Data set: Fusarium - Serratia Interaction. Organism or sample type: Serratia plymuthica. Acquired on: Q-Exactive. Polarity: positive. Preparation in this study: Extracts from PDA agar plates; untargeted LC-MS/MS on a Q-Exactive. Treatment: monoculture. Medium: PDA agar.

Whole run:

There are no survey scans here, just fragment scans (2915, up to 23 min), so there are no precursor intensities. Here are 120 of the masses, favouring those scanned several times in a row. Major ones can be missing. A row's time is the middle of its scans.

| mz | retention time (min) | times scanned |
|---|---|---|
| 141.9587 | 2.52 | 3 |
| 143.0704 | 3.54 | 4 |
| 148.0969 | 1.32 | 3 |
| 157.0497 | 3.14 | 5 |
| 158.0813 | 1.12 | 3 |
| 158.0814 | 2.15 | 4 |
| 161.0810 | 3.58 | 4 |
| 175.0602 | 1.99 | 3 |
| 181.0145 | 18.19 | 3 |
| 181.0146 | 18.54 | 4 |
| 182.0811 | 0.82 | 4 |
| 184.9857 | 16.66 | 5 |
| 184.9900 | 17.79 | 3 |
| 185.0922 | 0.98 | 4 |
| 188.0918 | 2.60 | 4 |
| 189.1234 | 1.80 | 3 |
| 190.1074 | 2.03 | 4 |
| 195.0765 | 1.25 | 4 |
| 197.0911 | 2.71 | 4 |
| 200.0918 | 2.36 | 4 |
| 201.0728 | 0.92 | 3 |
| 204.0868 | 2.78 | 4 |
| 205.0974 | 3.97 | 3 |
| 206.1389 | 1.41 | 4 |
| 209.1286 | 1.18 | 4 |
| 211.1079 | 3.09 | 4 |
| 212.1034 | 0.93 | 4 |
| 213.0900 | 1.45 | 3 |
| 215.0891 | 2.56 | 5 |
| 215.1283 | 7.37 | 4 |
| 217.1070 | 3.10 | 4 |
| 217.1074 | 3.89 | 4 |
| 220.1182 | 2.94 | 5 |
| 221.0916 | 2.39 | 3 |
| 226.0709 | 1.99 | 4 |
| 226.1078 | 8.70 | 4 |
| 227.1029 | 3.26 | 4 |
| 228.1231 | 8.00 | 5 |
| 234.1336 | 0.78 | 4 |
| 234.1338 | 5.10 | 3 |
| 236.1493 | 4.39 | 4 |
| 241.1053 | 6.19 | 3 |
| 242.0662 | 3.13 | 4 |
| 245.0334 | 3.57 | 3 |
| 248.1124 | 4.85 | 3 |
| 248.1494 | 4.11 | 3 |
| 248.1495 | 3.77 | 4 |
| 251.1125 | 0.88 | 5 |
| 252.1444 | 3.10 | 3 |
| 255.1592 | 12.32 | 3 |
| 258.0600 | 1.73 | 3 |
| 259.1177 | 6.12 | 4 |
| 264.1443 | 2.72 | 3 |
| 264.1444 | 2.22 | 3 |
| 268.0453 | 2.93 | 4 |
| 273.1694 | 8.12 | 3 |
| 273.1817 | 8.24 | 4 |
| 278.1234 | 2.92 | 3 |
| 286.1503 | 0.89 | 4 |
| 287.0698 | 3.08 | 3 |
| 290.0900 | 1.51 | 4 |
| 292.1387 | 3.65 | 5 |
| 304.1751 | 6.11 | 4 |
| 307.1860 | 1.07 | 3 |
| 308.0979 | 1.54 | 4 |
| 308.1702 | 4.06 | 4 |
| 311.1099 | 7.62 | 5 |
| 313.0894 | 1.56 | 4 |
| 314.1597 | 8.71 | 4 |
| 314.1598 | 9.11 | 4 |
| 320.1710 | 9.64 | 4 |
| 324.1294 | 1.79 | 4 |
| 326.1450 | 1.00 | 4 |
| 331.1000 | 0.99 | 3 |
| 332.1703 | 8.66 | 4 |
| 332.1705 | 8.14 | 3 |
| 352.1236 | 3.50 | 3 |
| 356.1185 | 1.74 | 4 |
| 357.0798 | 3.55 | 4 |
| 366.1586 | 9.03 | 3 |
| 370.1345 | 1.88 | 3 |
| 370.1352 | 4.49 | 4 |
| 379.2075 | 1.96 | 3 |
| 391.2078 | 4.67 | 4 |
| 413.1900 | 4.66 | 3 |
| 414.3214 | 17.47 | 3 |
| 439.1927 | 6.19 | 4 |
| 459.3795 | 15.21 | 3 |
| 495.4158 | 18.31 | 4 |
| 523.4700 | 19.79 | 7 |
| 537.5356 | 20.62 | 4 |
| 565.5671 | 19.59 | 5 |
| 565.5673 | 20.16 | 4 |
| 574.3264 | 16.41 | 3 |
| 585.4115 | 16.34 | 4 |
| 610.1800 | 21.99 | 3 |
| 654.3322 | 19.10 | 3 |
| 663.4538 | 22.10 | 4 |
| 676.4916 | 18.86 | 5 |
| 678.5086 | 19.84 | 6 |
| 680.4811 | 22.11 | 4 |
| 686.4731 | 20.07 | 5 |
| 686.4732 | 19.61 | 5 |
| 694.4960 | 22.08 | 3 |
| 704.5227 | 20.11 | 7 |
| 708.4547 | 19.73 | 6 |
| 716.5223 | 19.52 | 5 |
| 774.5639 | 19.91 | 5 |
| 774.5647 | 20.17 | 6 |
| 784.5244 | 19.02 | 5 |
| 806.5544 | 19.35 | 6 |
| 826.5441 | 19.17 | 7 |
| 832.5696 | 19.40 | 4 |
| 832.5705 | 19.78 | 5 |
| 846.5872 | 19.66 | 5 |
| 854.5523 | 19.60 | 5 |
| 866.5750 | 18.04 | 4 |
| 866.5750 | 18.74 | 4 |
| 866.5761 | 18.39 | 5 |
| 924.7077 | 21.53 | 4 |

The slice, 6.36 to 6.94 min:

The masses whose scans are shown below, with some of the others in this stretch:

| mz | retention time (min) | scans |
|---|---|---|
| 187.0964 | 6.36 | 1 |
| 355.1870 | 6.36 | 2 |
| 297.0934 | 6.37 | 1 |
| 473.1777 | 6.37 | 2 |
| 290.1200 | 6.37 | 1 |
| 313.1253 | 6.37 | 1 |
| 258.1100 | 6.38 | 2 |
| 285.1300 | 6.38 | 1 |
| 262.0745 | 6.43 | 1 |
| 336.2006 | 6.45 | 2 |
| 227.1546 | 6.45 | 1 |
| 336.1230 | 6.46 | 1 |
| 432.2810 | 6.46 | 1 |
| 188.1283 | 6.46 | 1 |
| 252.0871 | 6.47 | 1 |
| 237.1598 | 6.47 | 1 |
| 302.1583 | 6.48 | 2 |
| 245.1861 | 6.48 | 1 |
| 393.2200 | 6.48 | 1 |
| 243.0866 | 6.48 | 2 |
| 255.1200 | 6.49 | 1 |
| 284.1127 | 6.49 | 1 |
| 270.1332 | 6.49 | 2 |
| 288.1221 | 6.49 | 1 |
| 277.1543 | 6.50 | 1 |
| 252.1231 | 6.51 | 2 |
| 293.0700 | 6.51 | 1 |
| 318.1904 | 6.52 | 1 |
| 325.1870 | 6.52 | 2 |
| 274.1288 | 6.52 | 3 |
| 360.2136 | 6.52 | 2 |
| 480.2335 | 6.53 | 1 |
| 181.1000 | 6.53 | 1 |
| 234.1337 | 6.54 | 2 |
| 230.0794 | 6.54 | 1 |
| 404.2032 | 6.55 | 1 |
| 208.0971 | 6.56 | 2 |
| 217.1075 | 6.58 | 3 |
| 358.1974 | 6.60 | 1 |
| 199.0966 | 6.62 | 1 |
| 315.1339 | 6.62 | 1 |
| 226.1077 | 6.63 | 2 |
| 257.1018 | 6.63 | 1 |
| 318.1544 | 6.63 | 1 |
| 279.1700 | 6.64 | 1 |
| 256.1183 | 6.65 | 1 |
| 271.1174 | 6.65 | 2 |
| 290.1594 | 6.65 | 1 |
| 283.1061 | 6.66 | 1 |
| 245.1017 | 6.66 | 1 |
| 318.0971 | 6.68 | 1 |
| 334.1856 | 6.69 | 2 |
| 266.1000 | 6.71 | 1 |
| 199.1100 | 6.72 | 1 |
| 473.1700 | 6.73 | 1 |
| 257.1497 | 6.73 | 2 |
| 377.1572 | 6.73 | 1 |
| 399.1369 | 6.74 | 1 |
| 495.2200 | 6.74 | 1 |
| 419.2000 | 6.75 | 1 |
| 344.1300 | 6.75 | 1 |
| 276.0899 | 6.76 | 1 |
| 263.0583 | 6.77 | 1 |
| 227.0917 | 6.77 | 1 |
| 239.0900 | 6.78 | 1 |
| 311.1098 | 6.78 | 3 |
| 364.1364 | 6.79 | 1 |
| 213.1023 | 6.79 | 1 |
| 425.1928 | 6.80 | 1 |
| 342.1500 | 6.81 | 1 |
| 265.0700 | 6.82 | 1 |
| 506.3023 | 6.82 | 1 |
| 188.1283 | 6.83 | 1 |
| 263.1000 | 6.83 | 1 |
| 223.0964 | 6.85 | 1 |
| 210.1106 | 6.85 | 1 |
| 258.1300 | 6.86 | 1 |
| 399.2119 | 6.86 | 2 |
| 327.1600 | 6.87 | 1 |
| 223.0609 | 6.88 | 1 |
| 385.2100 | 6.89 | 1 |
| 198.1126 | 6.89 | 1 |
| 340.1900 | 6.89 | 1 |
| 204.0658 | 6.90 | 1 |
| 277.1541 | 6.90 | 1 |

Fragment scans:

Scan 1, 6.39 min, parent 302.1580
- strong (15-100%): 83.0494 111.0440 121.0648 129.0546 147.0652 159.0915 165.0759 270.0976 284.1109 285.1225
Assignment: Small ions: 159.0915 C10H11N2+, 83.0494 C5H7O+. Commonly read as 159.0915 (tryptophan immonium), though other structures fit. Formula: undetermined. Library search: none.

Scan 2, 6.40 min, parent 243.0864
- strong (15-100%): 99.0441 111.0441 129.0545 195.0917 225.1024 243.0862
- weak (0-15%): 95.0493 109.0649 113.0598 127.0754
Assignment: Composition C11H15O6+; not identified further.

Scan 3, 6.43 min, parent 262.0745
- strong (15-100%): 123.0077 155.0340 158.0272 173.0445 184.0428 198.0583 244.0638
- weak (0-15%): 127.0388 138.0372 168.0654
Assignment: Likely formula C10H15NO5S ([M+H]+, ion C10H16NO5S+). Estimated probability 0.84.
Annotated peaks: 127.0388 C6H7O3+; 138.0372 C7H8NS+; 155.0340 C7H7O4+; 158.0272 C6H8NO2S+; 168.0654 C8H10NO3+ loss of C2H6O2S; 173.0445 C7H9O5+ loss of C3H7NS; 184.0428 C8H10NO2S+ loss of C2H6O3; 198.0583 C9H12NO2S+ loss of CH2O2 + H2O; 244.0638 C10H14NO4S+ loss of H2O

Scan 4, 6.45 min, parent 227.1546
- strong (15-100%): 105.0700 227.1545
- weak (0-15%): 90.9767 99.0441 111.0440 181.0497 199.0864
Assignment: Composition C15H19N2+; not identified further. Estimated probability 0.93.
Annotated peaks: 105.0700 C8H9+; 227.1545 C15H19N2+ (precursor)

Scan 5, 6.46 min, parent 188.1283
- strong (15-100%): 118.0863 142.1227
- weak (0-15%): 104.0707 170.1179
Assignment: Likely formula C9H17NO3 ([M+H]+, ion C9H18NO3+). Estimated probability 0.99.
Annotated peaks: 104.0707 C4H10NO2+ loss of C5H8O; 118.0863 C5H12NO2+ loss of C4H6O; 142.1227 C8H16NO+ loss of CH2O2; 170.1179 C9H16NO2+ loss of H2O

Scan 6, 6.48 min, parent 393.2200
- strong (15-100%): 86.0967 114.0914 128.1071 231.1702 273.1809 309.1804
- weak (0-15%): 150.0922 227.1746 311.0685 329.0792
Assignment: Small ions: 150.0922 C9H12NO+, 128.1071 C7H14NO+, 114.0914 C6H12NO+, 86.0967 C5H12N+. Commonly read as 86.0967 (leucine or isoleucine immonium), though other structures fit. Formula: undetermined. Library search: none.

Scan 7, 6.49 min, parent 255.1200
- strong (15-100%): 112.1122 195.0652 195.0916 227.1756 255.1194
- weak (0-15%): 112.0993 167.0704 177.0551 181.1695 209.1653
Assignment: Tentative composition C11H20NaO5+. This ion alone may not settle the call.

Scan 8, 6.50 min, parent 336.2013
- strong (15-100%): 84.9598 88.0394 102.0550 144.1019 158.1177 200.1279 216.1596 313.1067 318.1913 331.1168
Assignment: Tentative composition C15H30NO7+. Estimated probability 0.58.
Annotated peaks: 88.0394 C3H6NO2+; 102.0550 C4H8NO2+; 144.1019 C7H14NO2+; 158.1177 C8H16NO2+; 200.1279 C10H18NO3+; 216.1596 C11H22NO3+; 318.1913 C15H28NO6+ loss of H2O

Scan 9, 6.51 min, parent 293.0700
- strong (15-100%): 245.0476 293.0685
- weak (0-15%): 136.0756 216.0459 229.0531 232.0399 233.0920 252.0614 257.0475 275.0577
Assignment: Likely formula C14H13ClN2O3 ([M+H]+, ion C14H14ClN2O3+). Estimated probability 0.81.
Annotated peaks: 136.0756 C8H10NO+; 216.0459 C12H9ClN2+•; 229.0531 C13H10ClN2+ loss of CH2O2 + H2O; 232.0399 C12H9ClN2O+•; 233.0920 C12H13N2O3+ loss of C2HCl; 245.0476 C13H10ClN2O+ loss of CH4O2; 257.0475 C14H10ClN2O+ loss of 2 H2O; 275.0577 C14H12ClN2O2+ loss of H2O; 293.0685 C14H14ClN2O3+ (precursor)

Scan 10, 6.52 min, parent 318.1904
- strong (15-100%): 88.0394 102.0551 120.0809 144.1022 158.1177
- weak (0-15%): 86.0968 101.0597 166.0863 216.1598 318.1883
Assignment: Small ions: 158.1177 C8H16NO2+, 144.1022 C7H14NO2+, 120.0809 C8H10N+, 102.0551 C4H8NO2+, 88.0394 C3H6NO2+, 86.0968 C5H12N+. Commonly read as 120.0809 (phenylalanine immonium), though other structures fit. Ranked ion formulas (unconfirmed): C15H28NO6+, score 0.44. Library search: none.

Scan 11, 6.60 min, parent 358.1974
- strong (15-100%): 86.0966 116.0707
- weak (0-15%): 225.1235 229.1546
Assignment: Likely formula C16H27N3O6 ([M+H]+, ion C16H28N3O6+). Estimated probability 0.97. Class: Carboxylic acids and derivatives.
Annotated peaks: 86.0966 C5H12N+; 116.0707 C5H10NO2+; 225.1235 C11H17N2O3+; 229.1546 C11H21N2O3+
Candidates for C16H27N3O6 [M+H]+, with the chance of each: CCC(C)C(NC(=O)C(CO)NC(C)=O)C(=O)N1CCCC1C(=O)O (in silico): 0.12; other: 0.88

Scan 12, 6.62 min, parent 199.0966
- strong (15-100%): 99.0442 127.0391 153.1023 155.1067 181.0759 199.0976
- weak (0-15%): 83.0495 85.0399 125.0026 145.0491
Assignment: Composition C10H15O4+; not identified further. Estimated probability 1.00.
Annotated peaks: 83.0495 C5H7O+; 99.0442 C5H7O2+; 127.0391 C6H7O3+ loss of C4H8O; 145.0491 C6H9O4+ loss of C4H6; 155.1067 C9H15O2+ loss of CO2; 199.0976 C10H15O4+ (precursor)

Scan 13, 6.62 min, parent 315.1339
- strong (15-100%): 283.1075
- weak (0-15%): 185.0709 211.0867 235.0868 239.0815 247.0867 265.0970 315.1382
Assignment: Likely formula C17H18N2O4 ([M+H]+, ion C17H19N2O4+). Estimated probability 0.99. Class: Harmala alkaloids.
Annotated peaks: 185.0709 C11H9N2O+; 211.0867 C13H11N2O+; 235.0868 C15H11N2O+; 239.0815 C14H11N2O2+ loss of C3H8O2; 247.0867 C16H11N2O+; 283.1075 C16H15N2O3+ loss of CH4O
Candidates for C17H18N2O4 [M+H]+, with the chance of each: COC(CC(=O)c1nccc2c1[nH]c1ccccc12)C(O)CO (in silico): 0.18; other: 0.82

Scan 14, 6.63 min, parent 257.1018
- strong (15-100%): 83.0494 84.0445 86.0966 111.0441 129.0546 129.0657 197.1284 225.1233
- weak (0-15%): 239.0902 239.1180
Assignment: The ion at 129.0546 would be the monomer if this is a proton-bound dimer. Losses from the precursor: H2O to 239.0902, C6H10O4 to 111.0441. Small ions: 129.0657 C5H9N2O2+, 111.0441 C6H7O2+, 86.0966 C5H12N+, 84.0445 C4H6NO+, 83.0494 C5H7O+. Commonly read as 86.0966 (leucine or isoleucine immonium), 84.0445 (glutamate or glutamine fragment), though other structures fit. Formula: undetermined. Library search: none.

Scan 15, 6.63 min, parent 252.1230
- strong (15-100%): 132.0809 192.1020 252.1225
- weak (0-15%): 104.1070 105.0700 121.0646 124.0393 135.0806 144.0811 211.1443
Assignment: Composition C13H18NO4+; not identified further. Estimated probability 1.00. Class: Carboxylic acids and derivatives.
Annotated peaks: 104.1070 C5H14NO+; 105.0700 C8H9+; 124.0393 C6H6NO2+; 132.0809 C9H10N+; 144.0811 C10H10N+; 192.1020 C11H14NO2+ loss of C2H4O2; 252.1225 C13H18NO4+ (precursor)

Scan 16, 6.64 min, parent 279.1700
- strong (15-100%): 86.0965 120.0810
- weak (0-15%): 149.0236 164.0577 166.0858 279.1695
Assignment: Tentatively H-Leu-Phe-OH, CC(C)CC(N)C(=O)NC(Cc1ccccc1)C(=O)O or a related isomer (C15H22N2O3, [M+H]+). Estimated probability 0.52. Class: Carboxylic acids and derivatives.
Annotated peaks: 86.0965 C5H12N+; 120.0810 C8H10N+; 149.0236 C8H5O3+; 166.0858 C9H12NO2+; 279.1695 C15H23N2O3+ (precursor)

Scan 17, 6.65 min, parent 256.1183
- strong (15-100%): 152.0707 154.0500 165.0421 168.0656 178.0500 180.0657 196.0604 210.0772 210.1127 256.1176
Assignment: Likely formula C12H17NO5 ([M+H]+, ion C12H18NO5+). Estimated probability 0.84.
Annotated peaks: 152.0707 C8H10NO2+; 154.0500 C7H8NO3+; 165.0421 C8H7NO3+•; 168.0656 C8H10NO3+ loss of C4H8O2; 178.0500 C9H8NO3+; 180.0657 C9H10NO3+ loss of C3H8O2; 196.0604 C9H10NO4+ loss of C3H8O; 210.0772 C10H12NO4+ loss of C2H6O; 210.1127 C11H16NO3+ loss of CH2O2; 256.1176 C12H18NO5+ (precursor)

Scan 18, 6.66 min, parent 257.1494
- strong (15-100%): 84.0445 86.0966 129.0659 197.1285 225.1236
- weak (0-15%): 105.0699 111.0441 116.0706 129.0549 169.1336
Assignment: Likely formula C12H20N2O4 ([M+H]+, ion C12H21N2O4+). Estimated probability 0.97. Class: Carboxylic acids and derivatives.
Annotated peaks: 84.0445 C4H6NO+; 86.0966 C5H12N+; 105.0699 C8H9+; 111.0441 C6H7O2+; 116.0706 C5H10NO2+; 129.0549 C6H9O3+; 129.0659 C5H9N2O2+; 169.1336 C9H17N2O+ loss of C3H4O3; 197.1285 C10H17N2O2+ loss of C2H4O2; 225.1236 C11H17N2O3+ loss of CH4O

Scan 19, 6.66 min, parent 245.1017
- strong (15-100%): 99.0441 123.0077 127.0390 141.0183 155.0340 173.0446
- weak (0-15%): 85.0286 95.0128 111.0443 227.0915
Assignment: Likely formula C11H16O6 ([M+H]+, ion C11H17O6+). Estimated probability 0.84.
Annotated peaks: 85.0286 C4H5O2+; 95.0128 C5H3O2+; 99.0441 C5H7O2+; 111.0443 C6H7O2+; 127.0390 C6H7O3+; 141.0183 C6H5O4+; 155.0340 C7H7O4+ loss of C4H10O2; 173.0446 C7H9O5+ loss of C4H8O

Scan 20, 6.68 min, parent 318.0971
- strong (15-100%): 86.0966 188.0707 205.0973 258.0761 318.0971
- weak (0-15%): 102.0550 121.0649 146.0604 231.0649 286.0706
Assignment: Losses from the precursor: C2H4O2 to 258.0761. Small ions: 121.0649 C8H9O+, 102.0550 C4H8NO2+, 86.0966 C5H12N+. Commonly read as 86.0966 (leucine or isoleucine immonium), though other structures fit. Formula: undetermined. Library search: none.

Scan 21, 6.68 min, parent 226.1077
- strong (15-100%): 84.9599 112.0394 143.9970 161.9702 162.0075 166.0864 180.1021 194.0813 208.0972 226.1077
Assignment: Likely formula C11H15NO4 ([M+H]+, ion C11H16NO4+). Estimated probability 0.92.
Annotated peaks: 112.0394 C5H6NO2+; 166.0864 C9H12NO2+ loss of C2H4O2; 180.1021 C10H14NO2+ loss of CH2O2; 194.0813 C10H12NO3+ loss of CH4O; 208.0972 C11H14NO3+ loss of H2O; 226.1077 C11H16NO4+ (precursor)

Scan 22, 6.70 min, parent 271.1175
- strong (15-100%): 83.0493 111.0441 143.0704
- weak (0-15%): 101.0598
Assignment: Tentative composition C13H19O6+. Estimated probability 0.68.
Annotated peaks: 83.0493 C5H7O+; 101.0598 C5H9O2+; 111.0441 C6H7O2+; 143.0704 C7H11O3+

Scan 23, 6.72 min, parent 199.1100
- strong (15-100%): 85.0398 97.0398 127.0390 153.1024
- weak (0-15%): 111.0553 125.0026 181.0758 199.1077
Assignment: Likely formula C9H14N2O3 ([M+H]+, ion C9H15N2O3+). Estimated probability 0.77.
Annotated peaks: 85.0398 C3H5N2O+; 97.0398 C4H5N2O+; 111.0553 C5H7N2O+ loss of C4H8O2; 127.0390 C6H7O3+ loss of C3H8N2; 153.1024 C8H13N2O+ loss of CH2O2; 199.1077 C9H15N2O3+ (precursor)

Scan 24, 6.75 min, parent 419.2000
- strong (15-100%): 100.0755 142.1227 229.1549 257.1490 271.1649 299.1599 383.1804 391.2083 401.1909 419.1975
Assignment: Composition C18H31N2O9+; not identified further. Estimated probability 0.97.
Annotated peaks: 100.0755 C5H10NO+; 142.1227 C8H16NO+; 229.1549 C11H21N2O3+; 257.1490 C12H21N2O4+; 271.1649 C13H23N2O4+; 299.1599 C14H23N2O5+; 383.1804 C18H27N2O7+ loss of 2 H2O; 391.2083 C17H31N2O8+ loss of CO; 401.1909 C18H29N2O8+ loss of H2O

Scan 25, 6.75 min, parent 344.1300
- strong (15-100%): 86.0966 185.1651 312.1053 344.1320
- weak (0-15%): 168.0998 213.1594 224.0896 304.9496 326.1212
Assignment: Likely formula C13H23NO8 ([M+Na]+, ion C13H23NNaO8+). Estimated probability 0.91.
Annotated peaks: 86.0966 C5H12N+; 168.0998 C7H15NNaO2+; 224.0896 C9H15NNaO4+; 312.1053 C12H19NNaO7+ loss of CH4O; 326.1212 C13H21NNaO7+ loss of H2O; 344.1320 C13H23NNaO8+ (precursor)

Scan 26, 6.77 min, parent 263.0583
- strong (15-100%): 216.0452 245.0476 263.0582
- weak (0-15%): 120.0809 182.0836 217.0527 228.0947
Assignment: Likely formula C13H11ClN2O2 ([M+H]+, ion C13H12ClN2O2+). Estimated probability 0.91.
Annotated peaks: 120.0809 C8H10N+; 216.0452 C12H9ClN2+•; 217.0527 C12H10ClN2+ loss of CH2O2; 245.0476 C13H10ClN2O+ loss of H2O; 263.0582 C13H12ClN2O2+ (precursor)
Candidates for C13H11ClN2O2 [M+H]+, with the chance of each: OCC(O)c1nccc2c1[nH]c1c(Cl)cccc12 (in silico): 0.19; other: 0.81

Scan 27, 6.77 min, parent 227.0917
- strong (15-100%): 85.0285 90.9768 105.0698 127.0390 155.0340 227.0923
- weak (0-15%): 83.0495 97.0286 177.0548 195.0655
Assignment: Likely formula C11H14O5 ([M+H]+, ion C11H15O5+). Estimated probability 0.79.
Annotated peaks: 83.0495 C5H7O+; 85.0285 C4H5O2+; 97.0286 C5H5O2+; 105.0698 C8H9+; 127.0390 C6H7O3+; 155.0340 C7H7O4+ loss of C4H8O; 177.0548 C10H9O3+; 195.0655 C10H11O4+ loss of CH4O; 227.0923 C11H15O5+ (precursor)

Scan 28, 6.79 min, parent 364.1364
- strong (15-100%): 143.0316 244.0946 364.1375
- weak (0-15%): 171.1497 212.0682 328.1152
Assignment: Likely formula C16H23NO7 ([M+Na]+, ion C16H23NNaO7+). Estimated probability 0.95.
Annotated peaks: 143.0316 C4H8NaO4+; 212.0682 C11H11NNaO2+; 244.0946 C12H15NNaO3+; 364.1375 C16H23NNaO7+ (precursor)

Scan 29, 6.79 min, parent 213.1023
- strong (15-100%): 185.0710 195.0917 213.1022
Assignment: Likely formula C13H12N2O ([M+H]+, ion C13H13N2O+). Estimated probability 0.98.
Annotated peaks: 185.0710 C11H9N2O+ loss of C2H4; 195.0917 C13H11N2+ loss of H2O; 213.1022 C13H13N2O+ (precursor)
Candidates for C13H12N2O [M+H]+, with the chance of each: Cordysinin C, CC(O)c1nccc2c1[nH]c1ccccc12: 0.14; 2-(9H-beta-Carbolin-1-yl)ethanol, OCCc1nccc2c1[nH]c1ccccc12: 0.06; 1-(1H-perimidin-2-yl)ethanol, CC(O)C1=Nc2cccc3cccc(c23)N1: 0.04; 1-(9H-pyrido[3,4-b]indol-3-yl)ethanol, CC(O)c1cc2c(cn1)[nH]c1ccccc12: 0.03; other: 0.73

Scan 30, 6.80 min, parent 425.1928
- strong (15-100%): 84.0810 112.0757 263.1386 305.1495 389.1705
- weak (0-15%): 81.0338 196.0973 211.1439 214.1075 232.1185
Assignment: Likely formula C20H28N2O8 ([M+H]+, ion C20H29N2O8+). Estimated probability 0.96. Class: Carboxylic acids and derivatives.
Annotated peaks: 81.0338 C5H5O+; 84.0810 C5H10N+; 112.0757 C6H10NO+; 196.0973 C10H14NO3+; 211.1439 C11H19N2O2+; 214.1075 C10H16NO4+; 232.1185 C10H18NO5+; 263.1386 C14H19N2O3+; 305.1495 C16H21N2O4+; 389.1705 C20H25N2O6+ loss of 2 H2O

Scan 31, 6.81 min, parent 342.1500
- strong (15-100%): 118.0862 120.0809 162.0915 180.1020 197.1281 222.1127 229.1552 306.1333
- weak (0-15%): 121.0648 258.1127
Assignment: Small ions: 120.0809 C8H10N+, 118.0862 C5H12NO2+. Commonly read as 120.0809 (phenylalanine immonium), though other structures fit. Ranked ion formulas (unconfirmed): C20H21FNO3+, score 0.20. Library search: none.

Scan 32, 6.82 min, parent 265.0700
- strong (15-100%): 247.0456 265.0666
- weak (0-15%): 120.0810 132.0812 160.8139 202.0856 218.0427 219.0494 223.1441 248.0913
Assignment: Formula: undetermined. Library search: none.

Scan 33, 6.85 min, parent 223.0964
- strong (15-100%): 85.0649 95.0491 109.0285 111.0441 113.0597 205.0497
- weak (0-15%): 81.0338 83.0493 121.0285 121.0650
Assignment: Likely formula C12H14O4 ([M+H]+, ion C12H15O4+). Estimated probability 0.94.
Annotated peaks: 81.0338 C5H5O+; 83.0493 C5H7O+; 85.0649 C5H9O+; 95.0491 C6H7O+; 109.0285 C6H5O2+; 111.0441 C6H7O2+; 113.0597 C6H9O2+; 121.0285 C7H5O2+; 121.0650 C8H9O+
Candidates for C12H14O4 [M+H]+, with the chance of each: (4-hydroxyphenyl) 6-oxohexanoate, O=CCCCCC(=O)Oc1ccc(O)cc1: 0.07; CC(=O)CCCC(=O)Oc1cccc(O)c1 (in silico): 0.04; CC(=O)CCCC(=O)Oc1ccc(O)cc1 (in silico): 0.03; other: 0.86

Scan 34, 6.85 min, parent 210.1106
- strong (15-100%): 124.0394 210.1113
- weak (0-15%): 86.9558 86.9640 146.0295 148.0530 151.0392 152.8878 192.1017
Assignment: Composition C9H17NNaO3+; not identified further. This ion alone may not settle the call.

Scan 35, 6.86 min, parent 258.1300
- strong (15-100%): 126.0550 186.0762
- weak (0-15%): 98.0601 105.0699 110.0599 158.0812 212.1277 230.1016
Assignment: Small ions: 105.0699 C8H9+. Formula: undetermined. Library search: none.

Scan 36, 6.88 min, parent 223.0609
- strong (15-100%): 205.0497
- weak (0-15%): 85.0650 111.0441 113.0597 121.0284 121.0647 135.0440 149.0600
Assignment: Likely formula C11H10O5 ([M+H]+, ion C11H11O5+). Estimated probability 0.93.
Annotated peaks: 111.0441 C6H7O2+; 121.0284 C7H5O2+; 121.0647 C8H9O+; 149.0600 C9H9O2+ loss of C2H2O3; 205.0497 C11H9O4+ loss of H2O

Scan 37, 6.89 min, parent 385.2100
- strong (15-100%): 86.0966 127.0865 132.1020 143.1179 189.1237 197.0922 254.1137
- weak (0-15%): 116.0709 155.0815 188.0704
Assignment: Likely formula C17H28N4O6 ([M+H]+, ion C17H29N4O6+). Estimated probability 0.96.
Annotated peaks: 86.0966 C5H12N+; 116.0709 C5H10NO2+; 127.0865 C6H11N2O+; 132.1020 C6H14NO2+; 143.1179 C7H15N2O+; 155.0815 C7H11N2O2+; 188.0704 C11H10NO2+; 189.1237 C8H17N2O3+; 197.0922 C9H13N2O3+; 254.1137 C11H16N3O4+

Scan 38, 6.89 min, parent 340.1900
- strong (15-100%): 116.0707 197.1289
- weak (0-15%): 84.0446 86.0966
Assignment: Small ions: 116.0707 C5H10NO2+, 86.0966 C5H12N+, 84.0446 C4H6NO+. Ranked ion formulas (unconfirmed): C21H26NO3+, score 0.49. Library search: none.

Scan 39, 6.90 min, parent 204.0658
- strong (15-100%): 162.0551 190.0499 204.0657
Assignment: Likely formula C11H9NO3 ([M+H]+, ion C11H10NO3+). Estimated probability 0.98. Class: Quinolines and derivatives.
Annotated peaks: 162.0551 C9H8NO2+ loss of C2H2O; 190.0499 C10H8NO3+ loss of CH2; 204.0657 C11H10NO3+ (precursor)
Candidates for C11H9NO3 [M+H]+, with the chance of each: methyl 4-oxo-1H-quinoline-2-carboxylate, COC(=O)c1cc(=O)c2ccccc2[nH]1: 0.25; other: 0.75

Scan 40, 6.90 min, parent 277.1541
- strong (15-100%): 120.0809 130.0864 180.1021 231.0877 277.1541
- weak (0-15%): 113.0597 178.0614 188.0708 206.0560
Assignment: Tentative composition C13H22N2NaO3+. This ion alone may not settle the call. Estimated probability 0.76.
Annotated peaks: 120.0809 C8H10N+; 130.0864 C6H12NO2+; 180.1021 C10H14NO2+ loss of C3H8NNaO; 277.1541 C13H22N2NaO3+ (precursor)

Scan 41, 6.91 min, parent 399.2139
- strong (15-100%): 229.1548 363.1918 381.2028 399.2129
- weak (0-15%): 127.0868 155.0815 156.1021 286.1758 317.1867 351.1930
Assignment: Losses from the precursor: H2O to 381.2028, 2 H2O to 363.1918. Ranked ion formulas (unconfirmed): C19H31N2O7+, score 0.57; C20H27N6O3+, score 0.29. Top candidate: [M+H]+ of C19H30N2O7. Assuming C19H31N2O7+: fragments: 381.2028 C19H29N2O6+, 363.1918 C19H27N2O5+, 351.1930 C18H27N2O5+, 317.1867 C18H25N2O3+, 229.1548 C11H21N2O3+, 156.1021 C8H14NO2+, 155.0815 C7H11N2O2+, 127.0868 C6H11N2O+. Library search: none.

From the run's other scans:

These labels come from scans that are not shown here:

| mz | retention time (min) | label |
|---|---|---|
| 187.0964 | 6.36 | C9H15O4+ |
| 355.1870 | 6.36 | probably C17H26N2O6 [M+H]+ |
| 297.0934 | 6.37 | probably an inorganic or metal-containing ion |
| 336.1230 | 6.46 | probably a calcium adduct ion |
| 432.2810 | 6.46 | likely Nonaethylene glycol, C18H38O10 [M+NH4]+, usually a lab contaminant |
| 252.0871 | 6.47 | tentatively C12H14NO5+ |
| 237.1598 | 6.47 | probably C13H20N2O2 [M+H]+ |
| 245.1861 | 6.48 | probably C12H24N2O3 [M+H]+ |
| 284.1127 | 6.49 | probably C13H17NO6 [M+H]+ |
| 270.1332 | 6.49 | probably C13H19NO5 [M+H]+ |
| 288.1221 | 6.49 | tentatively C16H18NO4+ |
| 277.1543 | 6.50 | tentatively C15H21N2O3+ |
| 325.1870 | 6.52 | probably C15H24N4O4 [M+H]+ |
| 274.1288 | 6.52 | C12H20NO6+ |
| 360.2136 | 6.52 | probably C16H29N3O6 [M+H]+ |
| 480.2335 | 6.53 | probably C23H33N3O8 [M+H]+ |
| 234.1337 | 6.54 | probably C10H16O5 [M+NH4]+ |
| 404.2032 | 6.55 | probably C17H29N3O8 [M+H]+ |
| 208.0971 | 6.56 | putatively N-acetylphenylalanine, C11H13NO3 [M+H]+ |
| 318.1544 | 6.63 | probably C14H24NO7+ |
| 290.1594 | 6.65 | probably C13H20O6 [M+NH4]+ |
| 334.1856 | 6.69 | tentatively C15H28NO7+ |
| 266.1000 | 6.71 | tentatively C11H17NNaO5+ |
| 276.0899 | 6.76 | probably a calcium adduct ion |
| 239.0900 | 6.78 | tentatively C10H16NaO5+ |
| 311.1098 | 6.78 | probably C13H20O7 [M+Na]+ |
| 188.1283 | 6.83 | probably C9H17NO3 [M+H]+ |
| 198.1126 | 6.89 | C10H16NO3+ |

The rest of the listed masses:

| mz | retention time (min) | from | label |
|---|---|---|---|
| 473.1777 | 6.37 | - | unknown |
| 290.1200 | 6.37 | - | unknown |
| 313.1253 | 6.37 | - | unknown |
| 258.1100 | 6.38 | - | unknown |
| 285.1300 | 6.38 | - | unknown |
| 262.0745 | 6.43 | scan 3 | probably C10H15NO5S [M+H]+ |
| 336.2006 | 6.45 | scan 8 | tentatively C15H30NO7+ |
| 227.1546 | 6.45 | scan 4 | C15H19N2+ |
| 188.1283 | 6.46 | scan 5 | probably C9H17NO3 [M+H]+ |
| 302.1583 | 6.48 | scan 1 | unknown |
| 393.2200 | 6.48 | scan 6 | unknown |
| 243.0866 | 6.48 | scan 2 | probably C11H15O6+ |
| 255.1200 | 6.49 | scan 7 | tentatively C11H20NaO5+ |
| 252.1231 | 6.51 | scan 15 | C13H18NO4+ |
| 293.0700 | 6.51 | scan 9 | probably C14H13ClN2O3 [M+H]+ |
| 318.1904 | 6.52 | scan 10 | unknown |
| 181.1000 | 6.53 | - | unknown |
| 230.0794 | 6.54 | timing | probably [M+Na]+ of the molecule that gives 208.0971 (putatively N-acetylphenylalanine) |
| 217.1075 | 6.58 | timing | probably [M+H]+ of the molecule that gives 234.1337 (C10H16O5) |
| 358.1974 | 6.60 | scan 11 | probably C16H27N3O6 [M+H]+ |
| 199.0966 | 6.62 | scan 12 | C10H15O4+ |
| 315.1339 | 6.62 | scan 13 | probably C17H18N2O4 [M+H]+ |
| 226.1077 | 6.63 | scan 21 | probably C11H15NO4 [M+H]+ |
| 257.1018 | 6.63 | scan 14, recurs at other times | unknown (perhaps background, or a peak's tail) |
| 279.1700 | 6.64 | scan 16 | tentatively H-Leu-Phe-OH or an isomer, C15H22N2O3 [M+H]+ |
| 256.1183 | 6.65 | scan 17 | probably C12H17NO5 [M+H]+ |
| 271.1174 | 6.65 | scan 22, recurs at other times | tentatively C13H19O6+ (perhaps background, or a peak's tail) |
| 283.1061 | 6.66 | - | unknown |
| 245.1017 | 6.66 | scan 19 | probably C11H16O6 [M+H]+ |
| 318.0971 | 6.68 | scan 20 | unknown |
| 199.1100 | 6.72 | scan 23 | probably C9H14N2O3 [M+H]+ |
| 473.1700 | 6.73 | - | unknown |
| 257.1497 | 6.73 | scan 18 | probably C12H20N2O4 [M+H]+ |
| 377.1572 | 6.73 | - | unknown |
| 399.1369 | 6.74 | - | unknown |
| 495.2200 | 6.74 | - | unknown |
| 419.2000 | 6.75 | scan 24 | C18H31N2O9+ |
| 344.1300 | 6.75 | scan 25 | probably C13H23NO8 [M+Na]+ |
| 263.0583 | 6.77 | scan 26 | probably C13H11ClN2O2 [M+H]+ |
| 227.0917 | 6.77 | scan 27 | probably C11H14O5 [M+H]+ |
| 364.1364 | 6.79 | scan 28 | probably C16H23NO7 [M+Na]+ |
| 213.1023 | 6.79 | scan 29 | probably C13H12N2O [M+H]+ |
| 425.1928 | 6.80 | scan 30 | probably C20H28N2O8 [M+H]+ |
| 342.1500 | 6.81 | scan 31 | unknown |
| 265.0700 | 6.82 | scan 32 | unknown |
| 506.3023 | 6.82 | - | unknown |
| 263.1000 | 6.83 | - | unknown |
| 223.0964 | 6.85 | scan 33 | probably C12H14O4 [M+H]+ |
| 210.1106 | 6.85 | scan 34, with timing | probably [M+Na]+ of the molecule that gives 188.1283 (C9H17NO3) |
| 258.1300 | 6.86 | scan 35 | unknown |
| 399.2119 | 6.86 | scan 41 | unknown |
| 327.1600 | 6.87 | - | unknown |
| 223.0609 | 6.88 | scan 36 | probably C11H10O5 [M+H]+ |
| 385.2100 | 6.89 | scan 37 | probably C17H28N4O6 [M+H]+ |
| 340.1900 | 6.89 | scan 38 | unknown |
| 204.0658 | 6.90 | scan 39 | probably C11H9NO3 [M+H]+ |
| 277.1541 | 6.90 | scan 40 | tentatively C13H22N2NaO3+ |

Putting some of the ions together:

- At 6.54 min, 2 masses probably come from one molecule, C10H16O5: 234.1337 [M+NH4]+ and 217.1075 [M+H]+.
- At 6.56 min, 2 masses probably come from one molecule, putatively N-acetylphenylalanine (C11H13NO3): 208.0971 [M+H]+ and 230.0794 [M+Na]+.
- At 6.83 min, 2 masses probably come from one molecule, C9H17NO3: 188.1283 [M+H]+ and 210.1106 [M+Na]+.